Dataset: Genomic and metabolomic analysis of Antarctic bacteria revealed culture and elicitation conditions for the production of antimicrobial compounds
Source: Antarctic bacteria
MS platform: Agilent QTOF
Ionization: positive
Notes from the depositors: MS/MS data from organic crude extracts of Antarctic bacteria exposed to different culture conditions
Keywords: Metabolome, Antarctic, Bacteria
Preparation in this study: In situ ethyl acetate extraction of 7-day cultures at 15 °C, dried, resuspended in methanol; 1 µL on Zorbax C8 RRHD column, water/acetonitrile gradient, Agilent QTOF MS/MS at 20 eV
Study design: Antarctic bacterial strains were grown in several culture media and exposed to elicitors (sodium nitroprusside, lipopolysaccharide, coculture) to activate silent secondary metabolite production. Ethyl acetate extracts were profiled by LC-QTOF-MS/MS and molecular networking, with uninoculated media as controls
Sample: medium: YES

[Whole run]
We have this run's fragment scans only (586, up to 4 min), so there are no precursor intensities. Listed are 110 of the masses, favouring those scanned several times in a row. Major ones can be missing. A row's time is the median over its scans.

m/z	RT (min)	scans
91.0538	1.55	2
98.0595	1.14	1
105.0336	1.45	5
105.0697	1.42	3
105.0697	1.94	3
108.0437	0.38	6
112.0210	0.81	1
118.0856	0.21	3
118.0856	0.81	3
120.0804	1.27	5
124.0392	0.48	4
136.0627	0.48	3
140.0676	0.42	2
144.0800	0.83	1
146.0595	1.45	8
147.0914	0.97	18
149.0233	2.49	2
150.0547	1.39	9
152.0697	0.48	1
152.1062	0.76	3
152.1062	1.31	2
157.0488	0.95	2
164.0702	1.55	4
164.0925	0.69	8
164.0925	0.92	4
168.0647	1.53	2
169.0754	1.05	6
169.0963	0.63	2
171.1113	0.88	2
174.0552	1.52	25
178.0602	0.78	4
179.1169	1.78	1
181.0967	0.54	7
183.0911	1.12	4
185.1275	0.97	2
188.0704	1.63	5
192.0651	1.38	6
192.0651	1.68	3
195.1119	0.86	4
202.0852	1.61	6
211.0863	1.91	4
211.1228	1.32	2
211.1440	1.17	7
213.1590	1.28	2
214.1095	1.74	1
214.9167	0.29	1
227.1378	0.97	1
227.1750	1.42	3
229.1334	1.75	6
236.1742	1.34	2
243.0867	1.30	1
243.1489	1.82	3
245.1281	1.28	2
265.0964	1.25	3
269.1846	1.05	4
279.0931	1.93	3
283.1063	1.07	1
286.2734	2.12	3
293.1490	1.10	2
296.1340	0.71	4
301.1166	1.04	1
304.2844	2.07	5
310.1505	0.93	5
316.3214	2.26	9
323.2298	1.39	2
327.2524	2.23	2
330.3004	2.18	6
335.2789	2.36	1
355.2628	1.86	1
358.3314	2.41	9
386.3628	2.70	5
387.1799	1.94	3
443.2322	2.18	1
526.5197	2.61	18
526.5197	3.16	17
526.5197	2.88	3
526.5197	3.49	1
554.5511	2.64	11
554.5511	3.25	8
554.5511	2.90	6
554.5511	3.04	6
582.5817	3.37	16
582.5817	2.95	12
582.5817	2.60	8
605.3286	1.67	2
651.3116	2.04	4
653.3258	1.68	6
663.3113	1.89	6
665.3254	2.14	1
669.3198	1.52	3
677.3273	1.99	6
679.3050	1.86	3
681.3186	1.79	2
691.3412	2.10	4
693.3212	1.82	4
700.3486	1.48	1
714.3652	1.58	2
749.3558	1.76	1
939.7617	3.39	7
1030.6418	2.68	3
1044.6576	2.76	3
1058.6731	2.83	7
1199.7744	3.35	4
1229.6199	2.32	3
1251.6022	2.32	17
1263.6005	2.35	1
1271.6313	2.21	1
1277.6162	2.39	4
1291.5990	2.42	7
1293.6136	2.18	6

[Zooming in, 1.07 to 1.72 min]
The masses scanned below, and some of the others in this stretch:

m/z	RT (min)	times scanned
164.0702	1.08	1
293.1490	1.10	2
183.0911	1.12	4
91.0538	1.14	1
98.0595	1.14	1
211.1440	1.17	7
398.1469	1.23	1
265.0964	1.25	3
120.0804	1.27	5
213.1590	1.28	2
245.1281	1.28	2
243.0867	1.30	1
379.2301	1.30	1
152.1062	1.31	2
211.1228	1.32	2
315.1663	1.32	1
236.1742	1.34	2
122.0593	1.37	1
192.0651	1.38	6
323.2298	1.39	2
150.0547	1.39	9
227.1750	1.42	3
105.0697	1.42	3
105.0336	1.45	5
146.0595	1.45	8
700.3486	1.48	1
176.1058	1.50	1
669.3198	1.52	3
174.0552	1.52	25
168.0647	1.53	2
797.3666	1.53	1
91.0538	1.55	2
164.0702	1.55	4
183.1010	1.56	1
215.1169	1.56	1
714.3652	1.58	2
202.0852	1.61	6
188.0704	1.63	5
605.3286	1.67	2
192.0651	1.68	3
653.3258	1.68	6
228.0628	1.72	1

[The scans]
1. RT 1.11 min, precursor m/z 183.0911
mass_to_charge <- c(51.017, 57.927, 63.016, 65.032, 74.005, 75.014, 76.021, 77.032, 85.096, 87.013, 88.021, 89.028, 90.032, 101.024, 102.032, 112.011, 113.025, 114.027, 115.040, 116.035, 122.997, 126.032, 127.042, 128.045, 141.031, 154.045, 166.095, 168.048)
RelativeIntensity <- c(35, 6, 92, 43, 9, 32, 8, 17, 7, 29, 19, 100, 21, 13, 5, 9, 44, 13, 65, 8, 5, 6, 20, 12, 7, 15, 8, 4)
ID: Ion formula probably C12H11N2+. This scan alone may not settle the call. Some main peaks are unassigned, so the spectrum may be mixed.

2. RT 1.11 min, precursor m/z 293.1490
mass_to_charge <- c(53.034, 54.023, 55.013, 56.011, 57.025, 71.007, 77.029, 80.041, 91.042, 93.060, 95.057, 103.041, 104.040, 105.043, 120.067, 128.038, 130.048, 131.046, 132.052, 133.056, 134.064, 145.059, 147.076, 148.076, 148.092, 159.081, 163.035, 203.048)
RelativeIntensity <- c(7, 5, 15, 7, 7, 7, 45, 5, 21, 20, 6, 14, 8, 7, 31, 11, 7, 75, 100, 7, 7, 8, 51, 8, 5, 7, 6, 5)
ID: Composition C15H21N2O4+; not identified further. Class: Nucleoside and nucleotide analogues. This scan alone may not settle the call.
Assigned peaks: 159.081 C11H11O+; 148.076 C9H10NO+; 147.076 C5H11N2O3+; 145.059 C5H9N2O3+; 131.046 C4H7N2O3+; 105.043 C6H5N2+

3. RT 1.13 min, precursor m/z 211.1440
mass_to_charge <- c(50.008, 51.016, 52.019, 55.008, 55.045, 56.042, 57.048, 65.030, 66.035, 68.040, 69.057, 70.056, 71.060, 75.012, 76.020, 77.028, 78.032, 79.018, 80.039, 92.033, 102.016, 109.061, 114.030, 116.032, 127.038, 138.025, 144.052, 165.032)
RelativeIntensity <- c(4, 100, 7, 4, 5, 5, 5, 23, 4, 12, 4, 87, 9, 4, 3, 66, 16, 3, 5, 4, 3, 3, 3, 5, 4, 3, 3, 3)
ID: Ion formula probably C11H19N2O2+. This scan alone may not settle the call. Some main peaks are unassigned, so the spectrum may be mixed.

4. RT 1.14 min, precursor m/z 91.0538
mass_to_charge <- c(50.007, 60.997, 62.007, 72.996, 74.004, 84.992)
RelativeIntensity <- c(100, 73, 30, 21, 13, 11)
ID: Ion formula probably C7H7+. This scan alone may not settle the call. Some main peaks are unassigned, so the spectrum may be mixed.

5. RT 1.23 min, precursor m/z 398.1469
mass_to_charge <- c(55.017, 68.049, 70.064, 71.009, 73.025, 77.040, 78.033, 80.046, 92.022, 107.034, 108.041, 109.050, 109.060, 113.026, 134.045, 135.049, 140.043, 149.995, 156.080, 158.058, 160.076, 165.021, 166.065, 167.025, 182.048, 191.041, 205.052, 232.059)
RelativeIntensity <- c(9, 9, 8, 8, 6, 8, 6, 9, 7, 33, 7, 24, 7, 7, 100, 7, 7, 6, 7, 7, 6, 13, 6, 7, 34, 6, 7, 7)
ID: Likely formula C16H23N5O5S ([M+H]+, ion C16H24N5O5S+).
Possible structures for C16H23N5O5S [M+H]+ (probability): 2-Methylthioribosyl-trans-zeatin, CSc1nc(NCC=C(C)CO)c2ncn(C3OC(CO)C(O)C3O)c2n1, p=0.14; C=C(C)CC(O)Nc1nc(SC)nc2c1ncn2C1OC(CO)C(O)C1O, p=0.04; none of these, p=0.82
Assigned peaks: 191.041 C4H7N4O5+; 160.076 C10H10NO+; 156.080 C11H10N+; 109.060 C2H9N2O3+; 78.033 C5H4N+; 77.040 C6H5+; 70.064 C4H8N+; 68.049 C4H6N+; 55.017 C3H3O+

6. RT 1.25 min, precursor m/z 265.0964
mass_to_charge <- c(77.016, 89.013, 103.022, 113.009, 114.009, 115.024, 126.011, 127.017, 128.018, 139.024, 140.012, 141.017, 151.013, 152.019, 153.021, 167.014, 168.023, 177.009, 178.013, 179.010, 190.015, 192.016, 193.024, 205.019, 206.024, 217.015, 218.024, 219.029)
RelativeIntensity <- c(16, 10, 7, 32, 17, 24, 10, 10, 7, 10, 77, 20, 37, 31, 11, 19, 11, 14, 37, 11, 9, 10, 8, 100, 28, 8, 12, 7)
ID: Ion formula probably C16H13N2O2+. This scan alone may not settle the call. Some main peaks are unassigned, so the spectrum may be mixed.

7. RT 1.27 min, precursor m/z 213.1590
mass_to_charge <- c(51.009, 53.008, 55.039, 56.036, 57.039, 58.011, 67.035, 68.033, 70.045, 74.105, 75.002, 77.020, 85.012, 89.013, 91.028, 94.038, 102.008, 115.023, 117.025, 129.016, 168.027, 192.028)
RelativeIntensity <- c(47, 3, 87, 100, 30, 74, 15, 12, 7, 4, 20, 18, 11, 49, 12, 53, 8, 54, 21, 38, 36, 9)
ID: Composition C11H21N2O2+; not identified further. This scan alone may not settle the call. Some main peaks are unassigned, so the spectrum may be mixed.

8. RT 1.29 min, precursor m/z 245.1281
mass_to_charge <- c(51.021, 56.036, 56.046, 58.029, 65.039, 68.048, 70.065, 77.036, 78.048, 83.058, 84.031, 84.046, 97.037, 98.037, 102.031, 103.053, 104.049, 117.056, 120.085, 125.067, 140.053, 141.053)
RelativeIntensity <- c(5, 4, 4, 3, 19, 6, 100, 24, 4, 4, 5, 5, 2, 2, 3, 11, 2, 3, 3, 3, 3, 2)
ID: [M+H]+ of C14H16N2O2; a weak lead is cyclo(L-Phe-D-Pro), O=C1NC(Cc2ccccc2)C(=O)N2CCCC12 or something close to it.
Assigned peaks: 103.053 C8H7+; 84.046 C4H6NO+; 70.065 C4H8N+; 68.048 C4H6N+; 65.039 C5H5+

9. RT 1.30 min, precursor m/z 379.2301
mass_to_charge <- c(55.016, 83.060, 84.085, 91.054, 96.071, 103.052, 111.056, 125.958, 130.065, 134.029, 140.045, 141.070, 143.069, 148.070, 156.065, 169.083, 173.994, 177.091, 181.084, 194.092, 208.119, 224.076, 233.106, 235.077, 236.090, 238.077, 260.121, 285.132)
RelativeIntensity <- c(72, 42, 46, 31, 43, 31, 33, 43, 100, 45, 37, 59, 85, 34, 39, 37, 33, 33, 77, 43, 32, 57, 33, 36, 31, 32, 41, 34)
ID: Low-mass fragments fit 141.070 C11H9+, 130.065 C9H8N+, 111.056 C5H7N2O+. Commonly read as 130.065 (indole methylene), though other structures fit. No formula scored well. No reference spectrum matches.

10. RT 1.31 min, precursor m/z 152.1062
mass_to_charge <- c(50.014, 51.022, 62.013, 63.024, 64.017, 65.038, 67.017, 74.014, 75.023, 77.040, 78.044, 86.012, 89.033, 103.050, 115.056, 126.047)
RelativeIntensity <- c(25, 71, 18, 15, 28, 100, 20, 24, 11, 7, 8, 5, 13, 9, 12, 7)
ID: Likely formula C9H13NO ([M+H]+, ion C9H14NO+).
Assigned peaks: 67.017 C4H3O+ loss of C5H11N; 65.038 C5H5+ loss of C4H9NO; 64.017 C4H2N+ loss of C5H12O; 63.024 C5H3+ loss of C4H11NO; 51.022 C4H3+

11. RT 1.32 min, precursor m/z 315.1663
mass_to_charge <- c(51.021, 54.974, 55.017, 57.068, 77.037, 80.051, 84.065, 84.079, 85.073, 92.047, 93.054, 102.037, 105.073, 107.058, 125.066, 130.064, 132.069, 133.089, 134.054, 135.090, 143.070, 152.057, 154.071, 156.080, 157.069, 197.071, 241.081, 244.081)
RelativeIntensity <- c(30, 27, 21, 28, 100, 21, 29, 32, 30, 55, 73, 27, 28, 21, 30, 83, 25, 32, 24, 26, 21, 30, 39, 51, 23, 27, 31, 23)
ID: Low-mass fragments fit 93.054 C3H9O3+, 55.017 C3H3O+. No formula scored well. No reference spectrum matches.

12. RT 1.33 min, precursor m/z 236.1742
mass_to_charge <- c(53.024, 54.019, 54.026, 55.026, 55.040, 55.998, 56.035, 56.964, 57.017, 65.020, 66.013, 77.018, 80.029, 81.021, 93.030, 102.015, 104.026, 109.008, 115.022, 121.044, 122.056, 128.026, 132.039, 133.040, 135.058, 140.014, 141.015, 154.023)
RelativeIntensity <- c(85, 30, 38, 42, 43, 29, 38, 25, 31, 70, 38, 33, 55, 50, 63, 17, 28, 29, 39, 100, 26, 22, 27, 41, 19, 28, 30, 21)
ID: Ion formula probably C13H22N3O+. This scan alone may not settle the call. Some main peaks are unassigned, so the spectrum may be mixed.

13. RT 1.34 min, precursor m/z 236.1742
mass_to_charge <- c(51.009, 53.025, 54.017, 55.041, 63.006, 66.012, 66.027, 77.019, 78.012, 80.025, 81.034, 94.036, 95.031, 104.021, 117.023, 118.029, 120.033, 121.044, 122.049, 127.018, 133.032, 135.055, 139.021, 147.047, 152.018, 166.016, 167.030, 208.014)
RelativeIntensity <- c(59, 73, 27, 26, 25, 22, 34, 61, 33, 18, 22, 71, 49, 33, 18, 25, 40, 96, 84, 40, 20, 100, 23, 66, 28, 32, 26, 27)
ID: Ion formula probably C13H22N3O+. This scan alone may not settle the call. Some main peaks are unassigned, so the spectrum may be mixed.

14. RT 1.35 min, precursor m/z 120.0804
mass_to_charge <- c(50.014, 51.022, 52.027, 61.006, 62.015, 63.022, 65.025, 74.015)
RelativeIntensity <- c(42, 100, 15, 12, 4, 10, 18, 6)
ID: Composition C8H10N+; not identified further. This scan alone may not settle the call.
Assigned peaks: 63.022 C5H3+ loss of C3H7N; 51.022 C4H3+ loss of C4H7N

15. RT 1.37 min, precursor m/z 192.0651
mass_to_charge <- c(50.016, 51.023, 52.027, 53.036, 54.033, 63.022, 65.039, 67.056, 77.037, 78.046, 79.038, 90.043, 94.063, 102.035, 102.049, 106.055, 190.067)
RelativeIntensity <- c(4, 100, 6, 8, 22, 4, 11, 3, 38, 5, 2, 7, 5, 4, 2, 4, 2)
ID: Likely formula C10H9NO3 ([M+H]+, ion C10H10NO3+).
Assigned peaks: 94.063 C6H8N+ loss of C4H2O3; 77.037 C6H5+; 65.039 C5H5+; 54.033 C3H4N+; 51.023 C4H3+

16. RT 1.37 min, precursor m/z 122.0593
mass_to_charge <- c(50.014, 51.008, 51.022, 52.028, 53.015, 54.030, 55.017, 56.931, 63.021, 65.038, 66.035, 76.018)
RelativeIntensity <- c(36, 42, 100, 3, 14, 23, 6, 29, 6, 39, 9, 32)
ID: Likely formula C7H7NO ([M+H]+, ion C7H8NO+).
Assigned peaks: 66.035 C4H4N+ loss of C3H4O; 65.038 C5H5+ loss of C2H3NO; 63.021 C5H3+ loss of C2H5NO; 55.017 C3H3O+ loss of C4H5N; 51.022 C4H3+ loss of C3H5NO

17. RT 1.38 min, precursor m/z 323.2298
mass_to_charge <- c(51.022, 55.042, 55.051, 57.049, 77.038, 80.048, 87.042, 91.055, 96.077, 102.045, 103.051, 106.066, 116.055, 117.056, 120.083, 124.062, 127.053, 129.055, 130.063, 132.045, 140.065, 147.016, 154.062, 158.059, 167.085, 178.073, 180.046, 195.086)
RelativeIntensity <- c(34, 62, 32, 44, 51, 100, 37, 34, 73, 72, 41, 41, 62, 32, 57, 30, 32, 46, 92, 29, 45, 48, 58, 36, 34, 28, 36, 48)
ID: Low-mass fragments fit 91.055 C7H7+, 87.042 C4H7O2+. Commonly read as 91.055 (benzyl or tropylium), though other structures fit. No formula scored well. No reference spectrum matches.

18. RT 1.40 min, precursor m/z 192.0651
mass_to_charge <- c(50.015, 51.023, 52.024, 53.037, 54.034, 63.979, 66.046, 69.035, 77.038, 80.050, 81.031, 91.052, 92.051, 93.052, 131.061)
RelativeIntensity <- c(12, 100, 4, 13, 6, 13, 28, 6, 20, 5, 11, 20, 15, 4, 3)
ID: Composition C10H10NO3+; not identified further. This scan alone may not settle the call.
Assigned peaks: 80.050 C5H6N+; 77.038 C6H5+; 54.034 C3H4N+; 53.037 C4H5+; 51.023 C4H3+

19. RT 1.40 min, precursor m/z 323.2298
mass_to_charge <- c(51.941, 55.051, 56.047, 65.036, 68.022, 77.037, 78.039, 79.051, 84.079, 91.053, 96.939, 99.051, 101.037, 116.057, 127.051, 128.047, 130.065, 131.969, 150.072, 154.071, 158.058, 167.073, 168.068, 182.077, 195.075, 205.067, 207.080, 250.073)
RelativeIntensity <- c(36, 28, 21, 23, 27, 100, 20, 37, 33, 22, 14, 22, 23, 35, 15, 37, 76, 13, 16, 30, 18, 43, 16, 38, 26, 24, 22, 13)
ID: No formula scored well. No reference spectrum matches.

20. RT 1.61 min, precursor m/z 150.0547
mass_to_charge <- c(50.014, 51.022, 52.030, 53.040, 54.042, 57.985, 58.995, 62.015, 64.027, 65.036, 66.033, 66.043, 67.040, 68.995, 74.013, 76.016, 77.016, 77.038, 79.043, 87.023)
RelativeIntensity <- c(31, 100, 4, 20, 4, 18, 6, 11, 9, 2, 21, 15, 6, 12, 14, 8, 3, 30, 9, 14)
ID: Likely formula C8H7NO2 ([M+H]+, ion C8H8NO2+).
Assigned peaks: 77.038 C6H5+ loss of C2H3NO2; 68.995 C3HO2+ loss of C5H7N; 66.033 C4H4N+ loss of C4H4O2; 51.022 C4H3+ loss of C4H5NO2

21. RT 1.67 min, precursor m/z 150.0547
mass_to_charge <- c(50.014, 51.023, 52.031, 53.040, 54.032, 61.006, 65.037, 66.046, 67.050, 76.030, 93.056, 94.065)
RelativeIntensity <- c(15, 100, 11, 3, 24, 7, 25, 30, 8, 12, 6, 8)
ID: Composition C8H8NO2+; not identified further.
Assigned peaks: 94.065 C6H8N+ loss of C2O2; 65.037 C5H5+ loss of C3H3NO2; 54.032 C3H4N+ loss of C5H4O2; 51.023 C4H3+ loss of C4H5NO2

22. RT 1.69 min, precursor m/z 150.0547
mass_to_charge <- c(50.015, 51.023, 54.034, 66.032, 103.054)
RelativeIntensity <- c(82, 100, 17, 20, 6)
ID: Composition C8H8NO2+; not identified further.
Assigned peaks: 66.032 C4H4N+ loss of C4H4O2; 54.034 C3H4N+ loss of C5H4O2; 51.023 C4H3+ loss of C4H5NO2

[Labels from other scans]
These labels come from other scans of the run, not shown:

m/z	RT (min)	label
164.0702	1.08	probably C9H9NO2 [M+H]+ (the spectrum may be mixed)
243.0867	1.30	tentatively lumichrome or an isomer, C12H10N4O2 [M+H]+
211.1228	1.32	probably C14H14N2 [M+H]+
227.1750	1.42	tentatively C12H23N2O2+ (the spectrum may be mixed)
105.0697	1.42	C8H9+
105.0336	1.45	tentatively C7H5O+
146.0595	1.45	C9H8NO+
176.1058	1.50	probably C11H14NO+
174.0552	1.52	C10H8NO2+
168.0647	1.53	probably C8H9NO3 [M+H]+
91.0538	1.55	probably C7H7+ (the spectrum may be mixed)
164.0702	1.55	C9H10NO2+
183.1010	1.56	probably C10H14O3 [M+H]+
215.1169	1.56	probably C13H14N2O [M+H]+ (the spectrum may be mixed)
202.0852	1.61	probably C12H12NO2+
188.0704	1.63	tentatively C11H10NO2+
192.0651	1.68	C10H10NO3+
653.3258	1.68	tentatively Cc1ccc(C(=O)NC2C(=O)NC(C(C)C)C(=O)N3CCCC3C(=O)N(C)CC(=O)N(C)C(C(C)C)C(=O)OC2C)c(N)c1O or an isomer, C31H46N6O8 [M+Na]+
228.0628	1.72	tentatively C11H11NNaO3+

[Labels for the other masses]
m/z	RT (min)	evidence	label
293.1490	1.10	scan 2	probably C15H21N2O4+
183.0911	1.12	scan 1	tentatively C12H11N2+ (the spectrum may be mixed)
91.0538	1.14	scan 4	tentatively C7H7+ (the spectrum may be mixed)
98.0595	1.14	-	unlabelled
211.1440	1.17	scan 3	tentatively C11H19N2O2+ (the spectrum may be mixed)
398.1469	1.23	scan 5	probably C16H23N5O5S [M+H]+
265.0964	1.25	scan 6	tentatively C16H13N2O2+ (the spectrum may be mixed)
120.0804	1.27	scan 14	probably C8H10N+
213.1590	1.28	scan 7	probably C11H21N2O2+ (the spectrum may be mixed)
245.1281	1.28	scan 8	tentatively cyclo(L-Phe-D-Pro) or an isomer, C14H16N2O2 [M+H]+
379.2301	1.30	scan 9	unlabelled
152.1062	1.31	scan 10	probably C9H13NO [M+H]+
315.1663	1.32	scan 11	unlabelled
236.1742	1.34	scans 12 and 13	tentatively C13H22N3O+ (the spectrum may be mixed)
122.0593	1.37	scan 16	probably C7H7NO [M+H]+
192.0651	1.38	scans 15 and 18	probably C10H9NO3 [M+H]+
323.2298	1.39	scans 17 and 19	unlabelled
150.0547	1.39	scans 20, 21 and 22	probably C8H7NO2 [M+H]+
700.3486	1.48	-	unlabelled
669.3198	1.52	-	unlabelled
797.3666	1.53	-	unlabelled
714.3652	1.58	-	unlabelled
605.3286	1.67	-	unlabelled